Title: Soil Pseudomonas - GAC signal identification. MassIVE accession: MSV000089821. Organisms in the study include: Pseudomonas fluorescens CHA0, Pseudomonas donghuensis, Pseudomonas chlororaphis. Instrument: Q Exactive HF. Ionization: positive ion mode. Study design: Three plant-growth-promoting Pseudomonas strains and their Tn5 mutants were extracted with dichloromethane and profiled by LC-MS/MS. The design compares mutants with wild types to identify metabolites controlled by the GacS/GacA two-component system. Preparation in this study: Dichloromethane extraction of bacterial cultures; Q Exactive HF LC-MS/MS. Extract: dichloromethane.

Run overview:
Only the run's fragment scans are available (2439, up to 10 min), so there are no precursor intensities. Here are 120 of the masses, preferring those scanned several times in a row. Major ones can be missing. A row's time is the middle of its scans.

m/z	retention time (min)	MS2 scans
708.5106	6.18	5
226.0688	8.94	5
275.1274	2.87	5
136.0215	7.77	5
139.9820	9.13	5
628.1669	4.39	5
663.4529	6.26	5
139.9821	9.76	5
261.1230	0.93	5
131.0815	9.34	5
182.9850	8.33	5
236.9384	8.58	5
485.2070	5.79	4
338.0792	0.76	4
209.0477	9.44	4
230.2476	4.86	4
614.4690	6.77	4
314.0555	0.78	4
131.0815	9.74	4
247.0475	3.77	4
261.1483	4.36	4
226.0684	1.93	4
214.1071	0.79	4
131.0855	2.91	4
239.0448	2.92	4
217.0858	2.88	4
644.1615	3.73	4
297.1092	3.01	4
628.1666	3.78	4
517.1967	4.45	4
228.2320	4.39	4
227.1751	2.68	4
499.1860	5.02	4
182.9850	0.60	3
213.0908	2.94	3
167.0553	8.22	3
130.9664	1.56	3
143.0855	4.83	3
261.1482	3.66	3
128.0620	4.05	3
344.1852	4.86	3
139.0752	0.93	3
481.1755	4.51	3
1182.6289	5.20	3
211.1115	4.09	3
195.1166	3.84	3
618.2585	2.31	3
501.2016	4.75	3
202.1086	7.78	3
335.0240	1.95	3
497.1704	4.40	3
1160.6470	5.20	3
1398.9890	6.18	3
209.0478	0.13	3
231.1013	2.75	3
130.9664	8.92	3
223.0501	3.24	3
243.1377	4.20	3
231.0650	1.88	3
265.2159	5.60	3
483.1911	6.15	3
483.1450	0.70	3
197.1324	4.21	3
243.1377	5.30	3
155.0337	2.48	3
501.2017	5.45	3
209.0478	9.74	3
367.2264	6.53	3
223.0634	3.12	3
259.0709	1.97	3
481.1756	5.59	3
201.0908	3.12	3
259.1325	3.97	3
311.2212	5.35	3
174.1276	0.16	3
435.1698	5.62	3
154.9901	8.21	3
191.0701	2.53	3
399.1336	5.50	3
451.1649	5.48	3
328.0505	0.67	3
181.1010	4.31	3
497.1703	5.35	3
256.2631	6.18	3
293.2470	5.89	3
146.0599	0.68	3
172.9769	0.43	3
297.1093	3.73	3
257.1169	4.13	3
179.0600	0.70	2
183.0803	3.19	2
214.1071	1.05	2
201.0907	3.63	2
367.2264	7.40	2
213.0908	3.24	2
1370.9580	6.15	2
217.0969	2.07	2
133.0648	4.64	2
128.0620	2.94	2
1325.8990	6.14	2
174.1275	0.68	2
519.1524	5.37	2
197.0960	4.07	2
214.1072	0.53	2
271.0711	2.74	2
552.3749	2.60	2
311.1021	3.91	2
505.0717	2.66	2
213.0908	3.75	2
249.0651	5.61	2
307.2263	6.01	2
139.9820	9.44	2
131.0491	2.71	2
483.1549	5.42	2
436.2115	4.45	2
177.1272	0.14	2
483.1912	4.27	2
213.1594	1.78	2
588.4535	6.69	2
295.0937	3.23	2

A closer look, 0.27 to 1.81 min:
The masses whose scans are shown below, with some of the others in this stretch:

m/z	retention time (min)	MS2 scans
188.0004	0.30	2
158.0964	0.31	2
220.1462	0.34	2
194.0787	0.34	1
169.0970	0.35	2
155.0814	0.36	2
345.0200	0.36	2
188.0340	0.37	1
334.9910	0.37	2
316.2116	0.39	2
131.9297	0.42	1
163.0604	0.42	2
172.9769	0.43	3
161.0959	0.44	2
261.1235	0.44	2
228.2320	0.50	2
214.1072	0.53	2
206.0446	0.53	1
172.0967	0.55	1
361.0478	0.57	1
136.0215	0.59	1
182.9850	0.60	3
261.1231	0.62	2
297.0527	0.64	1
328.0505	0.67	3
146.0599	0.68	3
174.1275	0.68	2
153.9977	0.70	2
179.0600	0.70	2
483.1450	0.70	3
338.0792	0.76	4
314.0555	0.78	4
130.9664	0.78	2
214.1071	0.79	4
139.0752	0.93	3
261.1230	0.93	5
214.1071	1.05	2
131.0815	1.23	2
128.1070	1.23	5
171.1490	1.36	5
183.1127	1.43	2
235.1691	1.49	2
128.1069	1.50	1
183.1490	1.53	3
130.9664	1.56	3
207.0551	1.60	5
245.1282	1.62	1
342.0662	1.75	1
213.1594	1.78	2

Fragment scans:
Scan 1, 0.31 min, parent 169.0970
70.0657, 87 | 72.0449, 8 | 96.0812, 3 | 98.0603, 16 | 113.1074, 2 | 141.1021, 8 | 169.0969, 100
Composition C8H13N2O2+; not identified further. Likely class: Carboxylic acids and derivatives.
Peak formulas, by exact mass:
- m/z 70.0657 C4H8N+ (C4H5NO2 lost)
- m/z 72.0449 C3H6NO+ (C5H7NO lost)
- m/z 98.0603 C5H8NO+ (C3H5NO lost)
- m/z 141.1021 C7H13N2O+ (CO lost)
- m/z 169.0969 precursor

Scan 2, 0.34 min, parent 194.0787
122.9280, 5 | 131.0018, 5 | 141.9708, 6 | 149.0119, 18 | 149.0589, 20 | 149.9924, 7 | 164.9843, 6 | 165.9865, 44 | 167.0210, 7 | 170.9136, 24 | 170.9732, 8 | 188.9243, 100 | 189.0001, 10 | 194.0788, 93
Best ion formula, uncertain: C8H13NNaO3+. Another ion of the same compound would help confirm this. Some main peaks are unassigned, so the spectrum may be mixed.

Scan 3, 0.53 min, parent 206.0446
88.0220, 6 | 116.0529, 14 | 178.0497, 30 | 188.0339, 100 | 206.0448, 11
C10H8NO4+; most likely C10H7NO4 as [M+H]+. No structure assigned.
Peak formulas, by exact mass:
- m/z 178.0497 C9H8NO3+ (CO lost)
- m/z 188.0339 C10H6NO3+ (H2O lost)
- m/z 206.0448 precursor

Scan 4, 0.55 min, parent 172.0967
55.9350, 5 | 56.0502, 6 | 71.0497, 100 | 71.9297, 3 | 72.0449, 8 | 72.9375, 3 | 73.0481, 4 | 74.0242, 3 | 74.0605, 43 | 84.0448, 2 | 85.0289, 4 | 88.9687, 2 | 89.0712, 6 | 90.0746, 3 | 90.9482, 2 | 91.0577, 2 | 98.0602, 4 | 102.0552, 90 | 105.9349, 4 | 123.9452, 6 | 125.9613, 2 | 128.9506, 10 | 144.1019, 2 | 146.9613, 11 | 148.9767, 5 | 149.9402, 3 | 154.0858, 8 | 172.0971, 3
C8H14NO3+; most likely C8H13NO3 as [M+H]+. No structure assigned. Likely class: Carboxylic acids and derivatives.
Ranked candidates for C8H13NO3 [M+H]+:
- C4-homoserine lactone, CCCC(=O)NC1CCOC1=O (47%)
- CCCC(=O)N1CCC(O)C1=O (in silico) (6%)
- CCCC(=O)NC1C(=O)OC1C (in silico) (4%)
- N-[(2R)-1,4-dioxobutan-2-yl]butanamide, CCCC(=O)NC(C=O)CC=O (4%)
- none of these (39%)
Peak formulas, by exact mass:
- m/z 56.0502 C3H6N+ (C5H8O3 lost)
- m/z 71.0497 C4H7O+ (C4H7NO2 lost)
- m/z 72.0449 C3H6NO+ (C5H8O2 lost)
- m/z 74.0605 C3H8NO+ (C5H6O2 lost)
- m/z 102.0552 C4H8NO2+ (C4H6O lost)
- m/z 154.0858 C8H12NO2+ (H2O lost)
- m/z 172.0971 precursor

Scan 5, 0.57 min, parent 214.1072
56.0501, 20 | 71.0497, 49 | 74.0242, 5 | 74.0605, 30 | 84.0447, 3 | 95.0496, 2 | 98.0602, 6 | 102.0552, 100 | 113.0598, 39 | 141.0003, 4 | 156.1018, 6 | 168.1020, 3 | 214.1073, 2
Neutral formula C10H15NO4 ([M+H]+); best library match 3-oxo-C6-homoserine lactone, SMILES C(=O)(CCC)CC(=O)NC1CCOC1=O. Compound class: Carboxylic acids and derivatives.
Peak formulas, by exact mass:
- m/z 56.0501 C3H6N+ (C7H10O4 lost)
- m/z 71.0497 C4H7O+ (*C(=O)CCC)
- m/z 74.0242 C2H4NO2+ (C8H12O2 lost)
- m/z 74.0605 C3H8NO+ (C7H8O3 lost)
- m/z 84.0447 C4H6NO+ (C6H10O3 lost)
- m/z 98.0602 C5H8NO+ (C5H8O3 lost)
- m/z 102.0552 C4H8NO2+ (*NC1CCOC1=O)
- m/z 113.0598 C6H9O2+ (*C(=O)CC(=O)CCC)
- m/z 156.1018 C8H14NO2+ (C2H2O2 lost)
- m/z 168.1020 C9H14NO2+ (CH2O2 lost)
- m/z 214.1073 precursor

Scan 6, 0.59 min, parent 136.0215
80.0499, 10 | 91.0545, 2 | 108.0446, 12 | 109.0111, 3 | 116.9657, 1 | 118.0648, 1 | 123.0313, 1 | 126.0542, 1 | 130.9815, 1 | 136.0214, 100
Best ion formula, uncertain: C7H6NS+. This spectrum alone may not be enough to confirm it.

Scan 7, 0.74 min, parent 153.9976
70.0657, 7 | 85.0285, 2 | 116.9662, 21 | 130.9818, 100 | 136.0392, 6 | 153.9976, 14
Reads as inorganic or metal-containing ion.

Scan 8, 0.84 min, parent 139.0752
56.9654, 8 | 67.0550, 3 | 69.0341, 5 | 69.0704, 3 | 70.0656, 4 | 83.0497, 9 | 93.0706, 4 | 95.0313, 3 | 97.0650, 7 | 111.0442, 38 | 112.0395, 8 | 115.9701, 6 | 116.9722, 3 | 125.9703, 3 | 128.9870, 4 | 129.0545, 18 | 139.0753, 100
Composition C8H11O2+; not identified further.
Peak formulas, by exact mass:
- m/z 67.0550 C5H7+ (C3H4O2 lost)
- m/z 69.0341 C4H5O+ (C4H6O lost)
- m/z 69.0704 C5H9+ (C3H2O2 lost)
- m/z 83.0497 C5H7O+ (C3H4O lost)
- m/z 93.0706 C7H9+ (CH2O2 lost)
- m/z 97.0650 C6H9O+ (C2H2O lost)
- m/z 111.0442 C6H7O2+ (C2H4 lost)
- m/z 139.0753 precursor

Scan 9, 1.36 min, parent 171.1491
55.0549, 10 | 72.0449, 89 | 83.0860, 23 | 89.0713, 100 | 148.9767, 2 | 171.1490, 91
C9H19N2O+; most likely C9H18N2O as [M+H]+. No structure assigned.
Ranked candidates for C9H18N2O [M+H]+:
- 3-Cyclohexyl-1,1-dimethylurea, CN(C)C(=O)NC1CCCCC1 (28%)
- none of these (72%)
Peak formulas, by exact mass:
- m/z 55.0549 C4H7+ (C5H12N2O lost)
- m/z 72.0449 C3H6NO+ (C6H13N lost)
- m/z 83.0860 C6H11+ (C3H8N2O lost)
- m/z 89.0713 C3H9N2O+ (C6H10 lost)
- m/z 171.1490 precursor

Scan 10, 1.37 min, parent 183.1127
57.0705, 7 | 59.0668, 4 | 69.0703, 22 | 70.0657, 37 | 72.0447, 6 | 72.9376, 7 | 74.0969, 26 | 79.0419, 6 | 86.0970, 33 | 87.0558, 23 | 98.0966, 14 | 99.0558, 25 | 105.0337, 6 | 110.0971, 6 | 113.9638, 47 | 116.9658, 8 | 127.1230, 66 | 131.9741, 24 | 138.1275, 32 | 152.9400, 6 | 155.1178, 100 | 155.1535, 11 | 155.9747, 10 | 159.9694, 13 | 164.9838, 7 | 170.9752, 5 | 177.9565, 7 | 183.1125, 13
Composition C9H15N2O2+; not identified further. Likely class: Carboxylic acids and derivatives.
Ranked candidates for C9H14N2O2 [M+H]+:
- Cyclo(dehydroala-Leu), C=C1NC(=O)C(CC(C)C)NC1=O (22%)
- Cyclo-(dehydroAla-Ile), C=C1NC(=O)C(C(C)CC)NC1=O (4%)
- none of these (74%)
Peak formulas, by exact mass:
- m/z 57.0705 C4H9+ (C5H6N2O2 lost)
- m/z 69.0703 C5H9+ (C4H6N2O2 lost)
- m/z 70.0657 C4H8N+ (C5H7NO2 lost)
- m/z 72.0447 C3H6NO+ (C6H9NO lost)
- m/z 74.0969 C4H12N+ (C5H3NO2 lost)
- m/z 86.0970 C5H12N+ (C4H3NO2 lost)
- m/z 87.0558 C3H7N2O+ (C6H8O lost)
- m/z 98.0966 C6H12N+ (C3H3NO2 lost)
- m/z 99.0558 C4H7N2O+ (C5H8O lost)
- m/z 105.0337 C7H5O+
- m/z 110.0971 C7H12N+ (C2H3NO2 lost)
- m/z 127.1230 C7H15N2+ (C2O2 lost)
- m/z 155.1178 C8H15N2O+ (CO lost)
- m/z 183.1125 precursor

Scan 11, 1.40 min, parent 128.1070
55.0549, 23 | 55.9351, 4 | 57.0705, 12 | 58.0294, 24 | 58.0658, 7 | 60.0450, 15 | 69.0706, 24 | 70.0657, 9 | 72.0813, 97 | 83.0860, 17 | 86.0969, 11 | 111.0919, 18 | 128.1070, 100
Composition C7H14NO+; not identified further.
Peak formulas, by exact mass:
- m/z 55.0549 C4H7+ (C3H7NO lost)
- m/z 57.0705 C4H9+ (C3H5NO lost)
- m/z 58.0294 C2H4NO+ (C5H10 lost)
- m/z 58.0658 C3H8N+ (C4H6O lost)
- m/z 60.0450 C2H6NO+ (C5H8 lost)
- m/z 69.0706 C5H9+ (C2H5NO lost)
- m/z 70.0657 C4H8N+ (C3H6O lost)
- m/z 72.0813 C4H10N+ (C3H4O lost)
- m/z 83.0860 C6H11+ (CH3NO lost)
- m/z 86.0969 C5H12N+ (C2H2O lost)
- m/z 128.1070 precursor

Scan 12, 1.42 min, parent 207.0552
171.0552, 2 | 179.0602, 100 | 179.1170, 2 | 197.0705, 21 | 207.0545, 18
C13H8N2O2, seen as [M+H-H2O]+; assigned to phenazine-1-carboxylic acid, O=C(O)c1cccc2nc3ccccc3nc12.
Ranked candidates for C13H8N2O2 [M+H-H2O]+:
- phenazine-1-carboxylic acid, O=C(O)c1cccc2nc3ccccc3nc12 (96%)
- none of these (4%)
Peak formulas, by exact mass:
- m/z 179.0602 C12H7N2+ (CO lost)
- m/z 207.0545 precursor

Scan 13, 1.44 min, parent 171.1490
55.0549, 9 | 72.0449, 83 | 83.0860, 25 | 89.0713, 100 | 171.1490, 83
C9H19N2O+; most likely C9H18N2O as [M+H]+. No structure assigned.
Ranked candidates for C9H18N2O [M+H]+:
- 3-Cyclohexyl-1,1-dimethylurea, CN(C)C(=O)NC1CCCCC1 (28%)
- none of these (72%)
Peak formulas, by exact mass:
- m/z 55.0549 C4H7+ (C5H12N2O lost)
- m/z 72.0449 C3H6NO+ (C6H13N lost)
- m/z 83.0860 C6H11+ (C3H8N2O lost)
- m/z 89.0713 C3H9N2O+ (C6H10 lost)
- m/z 171.1490 precursor

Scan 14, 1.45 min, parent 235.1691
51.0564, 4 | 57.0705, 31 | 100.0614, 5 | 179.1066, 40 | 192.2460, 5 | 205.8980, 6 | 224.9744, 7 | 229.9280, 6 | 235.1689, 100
C15H23O2+; most likely C15H22O2 as [M+H]+. No structure assigned.
Ranked candidates for C15H22O2 [M+H]+:
- 3,5-Ditert-butyl-4-hydroxybenzaldehyde, CC(C)(C)c1cc(C=O)cc(C(C)(C)C)c1O (34%)
- 3,5-Di-tert-butylsalicylaldehyde, CC(C)(C)c1cc(C=O)c(O)c(C(C)(C)C)c1 (8%)
- 1-(4-butoxyphenyl)pentan-1-one, CCCCOc1ccc(C(=O)CCCC)cc1 (5%)
- none of these (53%)
Peak formulas, by exact mass:
- m/z 57.0705 C4H9+ (C11H14O2 lost)
- m/z 179.1066 C11H15O2+ (C4H8 lost)
- m/z 235.1689 precursor

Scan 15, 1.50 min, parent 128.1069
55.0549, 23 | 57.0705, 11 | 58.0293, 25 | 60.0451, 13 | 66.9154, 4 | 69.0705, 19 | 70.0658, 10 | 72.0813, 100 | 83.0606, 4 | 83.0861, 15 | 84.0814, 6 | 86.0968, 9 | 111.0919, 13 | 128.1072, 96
Composition C7H14NO+; not identified further.
Peak formulas, by exact mass:
- m/z 55.0549 C4H7+ (C3H7NO lost)
- m/z 57.0705 C4H9+ (C3H5NO lost)
- m/z 58.0293 C2H4NO+ (C5H10 lost)
- m/z 60.0451 C2H6NO+ (C5H8 lost)
- m/z 69.0705 C5H9+ (C2H5NO lost)
- m/z 70.0658 C4H8N+ (C3H6O lost)
- m/z 72.0813 C4H10N+ (C3H4O lost)
- m/z 83.0861 C6H11+ (CH3NO lost)
- m/z 84.0814 C5H10N+ (C2H4O lost)
- m/z 86.0968 C5H12N+ (C2H2O lost)
- m/z 128.1072 precursor

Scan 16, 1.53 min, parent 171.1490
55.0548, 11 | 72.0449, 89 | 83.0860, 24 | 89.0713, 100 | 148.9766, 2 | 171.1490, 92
C9H19N2O+; most likely C9H18N2O as [M+H]+. No structure assigned.
Ranked candidates for C9H18N2O [M+H]+:
- 3-Cyclohexyl-1,1-dimethylurea, CN(C)C(=O)NC1CCCCC1 (28%)
- none of these (72%)
Peak formulas, by exact mass:
- m/z 55.0548 C4H7+ (C5H12N2O lost)
- m/z 72.0449 C3H6NO+ (C6H13N lost)
- m/z 83.0860 C6H11+ (C3H8N2O lost)
- m/z 89.0713 C3H9N2O+ (C6H10 lost)
- m/z 171.1490 precursor

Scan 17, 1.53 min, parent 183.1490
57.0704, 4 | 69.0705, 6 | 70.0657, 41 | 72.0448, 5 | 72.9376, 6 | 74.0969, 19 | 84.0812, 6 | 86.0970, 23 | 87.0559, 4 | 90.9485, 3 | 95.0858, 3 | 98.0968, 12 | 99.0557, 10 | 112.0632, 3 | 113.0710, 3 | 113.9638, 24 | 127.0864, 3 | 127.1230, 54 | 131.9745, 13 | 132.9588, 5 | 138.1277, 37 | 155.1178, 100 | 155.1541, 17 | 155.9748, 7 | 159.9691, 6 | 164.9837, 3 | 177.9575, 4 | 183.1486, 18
Composition C10H19N2O+; not identified further.
Peak formulas, by exact mass:
- m/z 69.0705 C5H9+ (C5H10N2O lost)
- m/z 70.0657 C4H8N+ (C6H11NO lost)
- m/z 72.0448 C3H6NO+ (C7H13N lost)
- m/z 74.0969 C4H12N+ (C6H7NO lost)
- m/z 84.0812 C5H10N+ (C5H9NO lost)
- m/z 86.0970 C5H12N+ (C5H7NO lost)
- m/z 98.0968 C6H12N+ (C4H7NO lost)
- m/z 99.0557 C4H7N2O+ (C6H12 lost)
- m/z 127.1230 C7H15N2+ (C3H4O lost)
- m/z 138.1277 C9H16N+ (CH3NO lost)
- m/z 155.1178 C8H15N2O+ (C2H4 lost)
- m/z 155.1541 C9H19N2+ (CO lost)
- m/z 183.1486 precursor

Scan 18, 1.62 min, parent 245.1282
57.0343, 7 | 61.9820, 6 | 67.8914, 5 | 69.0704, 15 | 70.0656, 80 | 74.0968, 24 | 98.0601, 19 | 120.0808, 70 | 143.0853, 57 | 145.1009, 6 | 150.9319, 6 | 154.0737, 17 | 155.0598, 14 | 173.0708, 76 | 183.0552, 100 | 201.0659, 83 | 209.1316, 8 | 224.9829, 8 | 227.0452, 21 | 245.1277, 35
Composition C14H17N2O2+; not identified further. Likely class: Carboxylic acids and derivatives.
Peak formulas, by exact mass:
- m/z 57.0343 C3H5O+ (C11H12N2O lost)
- m/z 69.0704 C5H9+ (C9H8N2O2 lost)
- m/z 70.0656 C4H8N+ (C10H9NO2 lost)
- m/z 74.0968 C4H12N+ (C10H5NO2 lost)
- m/z 98.0601 C5H8NO+ (C9H9NO lost)
- m/z 120.0808 C8H10N+ (C6H7NO2 lost)
- m/z 143.0853 C11H11+ (C3H6N2O2 lost)
- m/z 145.1009 C11H13+ (C3H4N2O2 lost)
- m/z 154.0737 C7H10N2O2+•
- m/z 155.0598 C10H7N2+ (C4H10O2 lost)
- m/z 173.0708 C10H9N2O+ (C4H8O lost)
- m/z 183.0552 C11H7N2O+
- m/z 201.0659 C11H9N2O2+ (C3H8 lost)
- m/z 245.1277 precursor

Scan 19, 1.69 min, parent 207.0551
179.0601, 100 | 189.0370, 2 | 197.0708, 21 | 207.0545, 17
C13H8N2O2, seen as [M+H-H2O]+; assigned to phenazine-1-carboxylic acid, O=C(O)c1cccc2nc3ccccc3nc12.
Ranked candidates for C13H8N2O2 [M+H-H2O]+:
- phenazine-1-carboxylic acid, O=C(O)c1cccc2nc3ccccc3nc12 (96%)
- none of these (4%)
Peak formulas, by exact mass:
- m/z 179.0601 C12H7N2+ (CO lost)
- m/z 207.0545 precursor

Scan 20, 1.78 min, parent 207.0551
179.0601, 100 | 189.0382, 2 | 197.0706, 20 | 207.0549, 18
C13H8N2O2, seen as [M+H-H2O]+; assigned to phenazine-1-carboxylic acid, O=C(O)c1cccc2nc3ccccc3nc12.
Ranked candidates for C13H8N2O2 [M+H-H2O]+:
- phenazine-1-carboxylic acid, O=C(O)c1cccc2nc3ccccc3nc12 (96%)
- none of these (4%)
Peak formulas, by exact mass:
- m/z 179.0601 C12H7N2+ (CO lost)
- m/z 207.0549 precursor

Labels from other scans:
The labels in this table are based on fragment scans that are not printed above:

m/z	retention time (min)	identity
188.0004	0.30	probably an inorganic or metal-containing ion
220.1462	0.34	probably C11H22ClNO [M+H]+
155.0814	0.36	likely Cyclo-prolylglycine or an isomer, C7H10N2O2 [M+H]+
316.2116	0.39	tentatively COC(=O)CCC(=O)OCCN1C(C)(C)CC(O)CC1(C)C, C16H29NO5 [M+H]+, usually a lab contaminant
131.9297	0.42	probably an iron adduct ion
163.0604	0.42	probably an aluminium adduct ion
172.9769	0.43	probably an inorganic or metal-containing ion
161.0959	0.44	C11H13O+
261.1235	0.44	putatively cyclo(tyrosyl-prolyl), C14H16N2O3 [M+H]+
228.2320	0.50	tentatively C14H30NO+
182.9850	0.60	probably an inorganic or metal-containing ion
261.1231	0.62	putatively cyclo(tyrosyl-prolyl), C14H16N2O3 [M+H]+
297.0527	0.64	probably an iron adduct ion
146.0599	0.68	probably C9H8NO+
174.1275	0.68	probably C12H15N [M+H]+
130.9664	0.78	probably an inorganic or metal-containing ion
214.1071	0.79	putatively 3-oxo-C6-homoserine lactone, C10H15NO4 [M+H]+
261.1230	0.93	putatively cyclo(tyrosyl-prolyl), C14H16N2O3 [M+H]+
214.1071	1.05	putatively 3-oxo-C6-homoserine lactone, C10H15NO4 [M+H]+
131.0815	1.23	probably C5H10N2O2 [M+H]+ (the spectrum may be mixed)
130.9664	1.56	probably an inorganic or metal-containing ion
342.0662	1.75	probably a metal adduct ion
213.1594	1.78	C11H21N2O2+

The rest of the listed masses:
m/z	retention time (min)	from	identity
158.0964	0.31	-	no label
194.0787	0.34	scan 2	tentatively C8H13NNaO3+ (the spectrum may be mixed)
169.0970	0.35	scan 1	C8H13N2O2+
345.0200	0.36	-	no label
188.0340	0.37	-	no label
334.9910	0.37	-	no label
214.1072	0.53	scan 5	putatively 3-oxo-C6-homoserine lactone, C10H15NO4 [M+H]+
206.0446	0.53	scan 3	probably C10H7NO4 [M+H]+
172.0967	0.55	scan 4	probably C8H13NO3 [M+H]+
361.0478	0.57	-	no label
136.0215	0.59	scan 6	tentatively C7H6NS+
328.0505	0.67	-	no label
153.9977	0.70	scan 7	probably an inorganic or metal-containing ion
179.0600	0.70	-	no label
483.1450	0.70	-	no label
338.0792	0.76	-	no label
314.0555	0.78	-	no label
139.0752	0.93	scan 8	C8H11O2+
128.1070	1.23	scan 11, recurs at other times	C7H14NO+ (perhaps background, or a peak's tail)
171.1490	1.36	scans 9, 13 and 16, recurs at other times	probably C9H18N2O [M+H]+ (perhaps background, or a peak's tail)
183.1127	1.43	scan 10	C9H15N2O2+
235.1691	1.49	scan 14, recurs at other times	probably C15H22O2 [M+H]+ (perhaps background, or a peak's tail)
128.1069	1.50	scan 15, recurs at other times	C7H14NO+ (perhaps background, or a peak's tail)
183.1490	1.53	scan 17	C10H19N2O+
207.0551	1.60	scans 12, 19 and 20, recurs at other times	phenazine-1-carboxylic acid, C13H8N2O2 [M+H-H2O]+ (perhaps background, or a peak's tail)
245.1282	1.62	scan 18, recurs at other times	C14H17N2O2+ (perhaps background, or a peak's tail)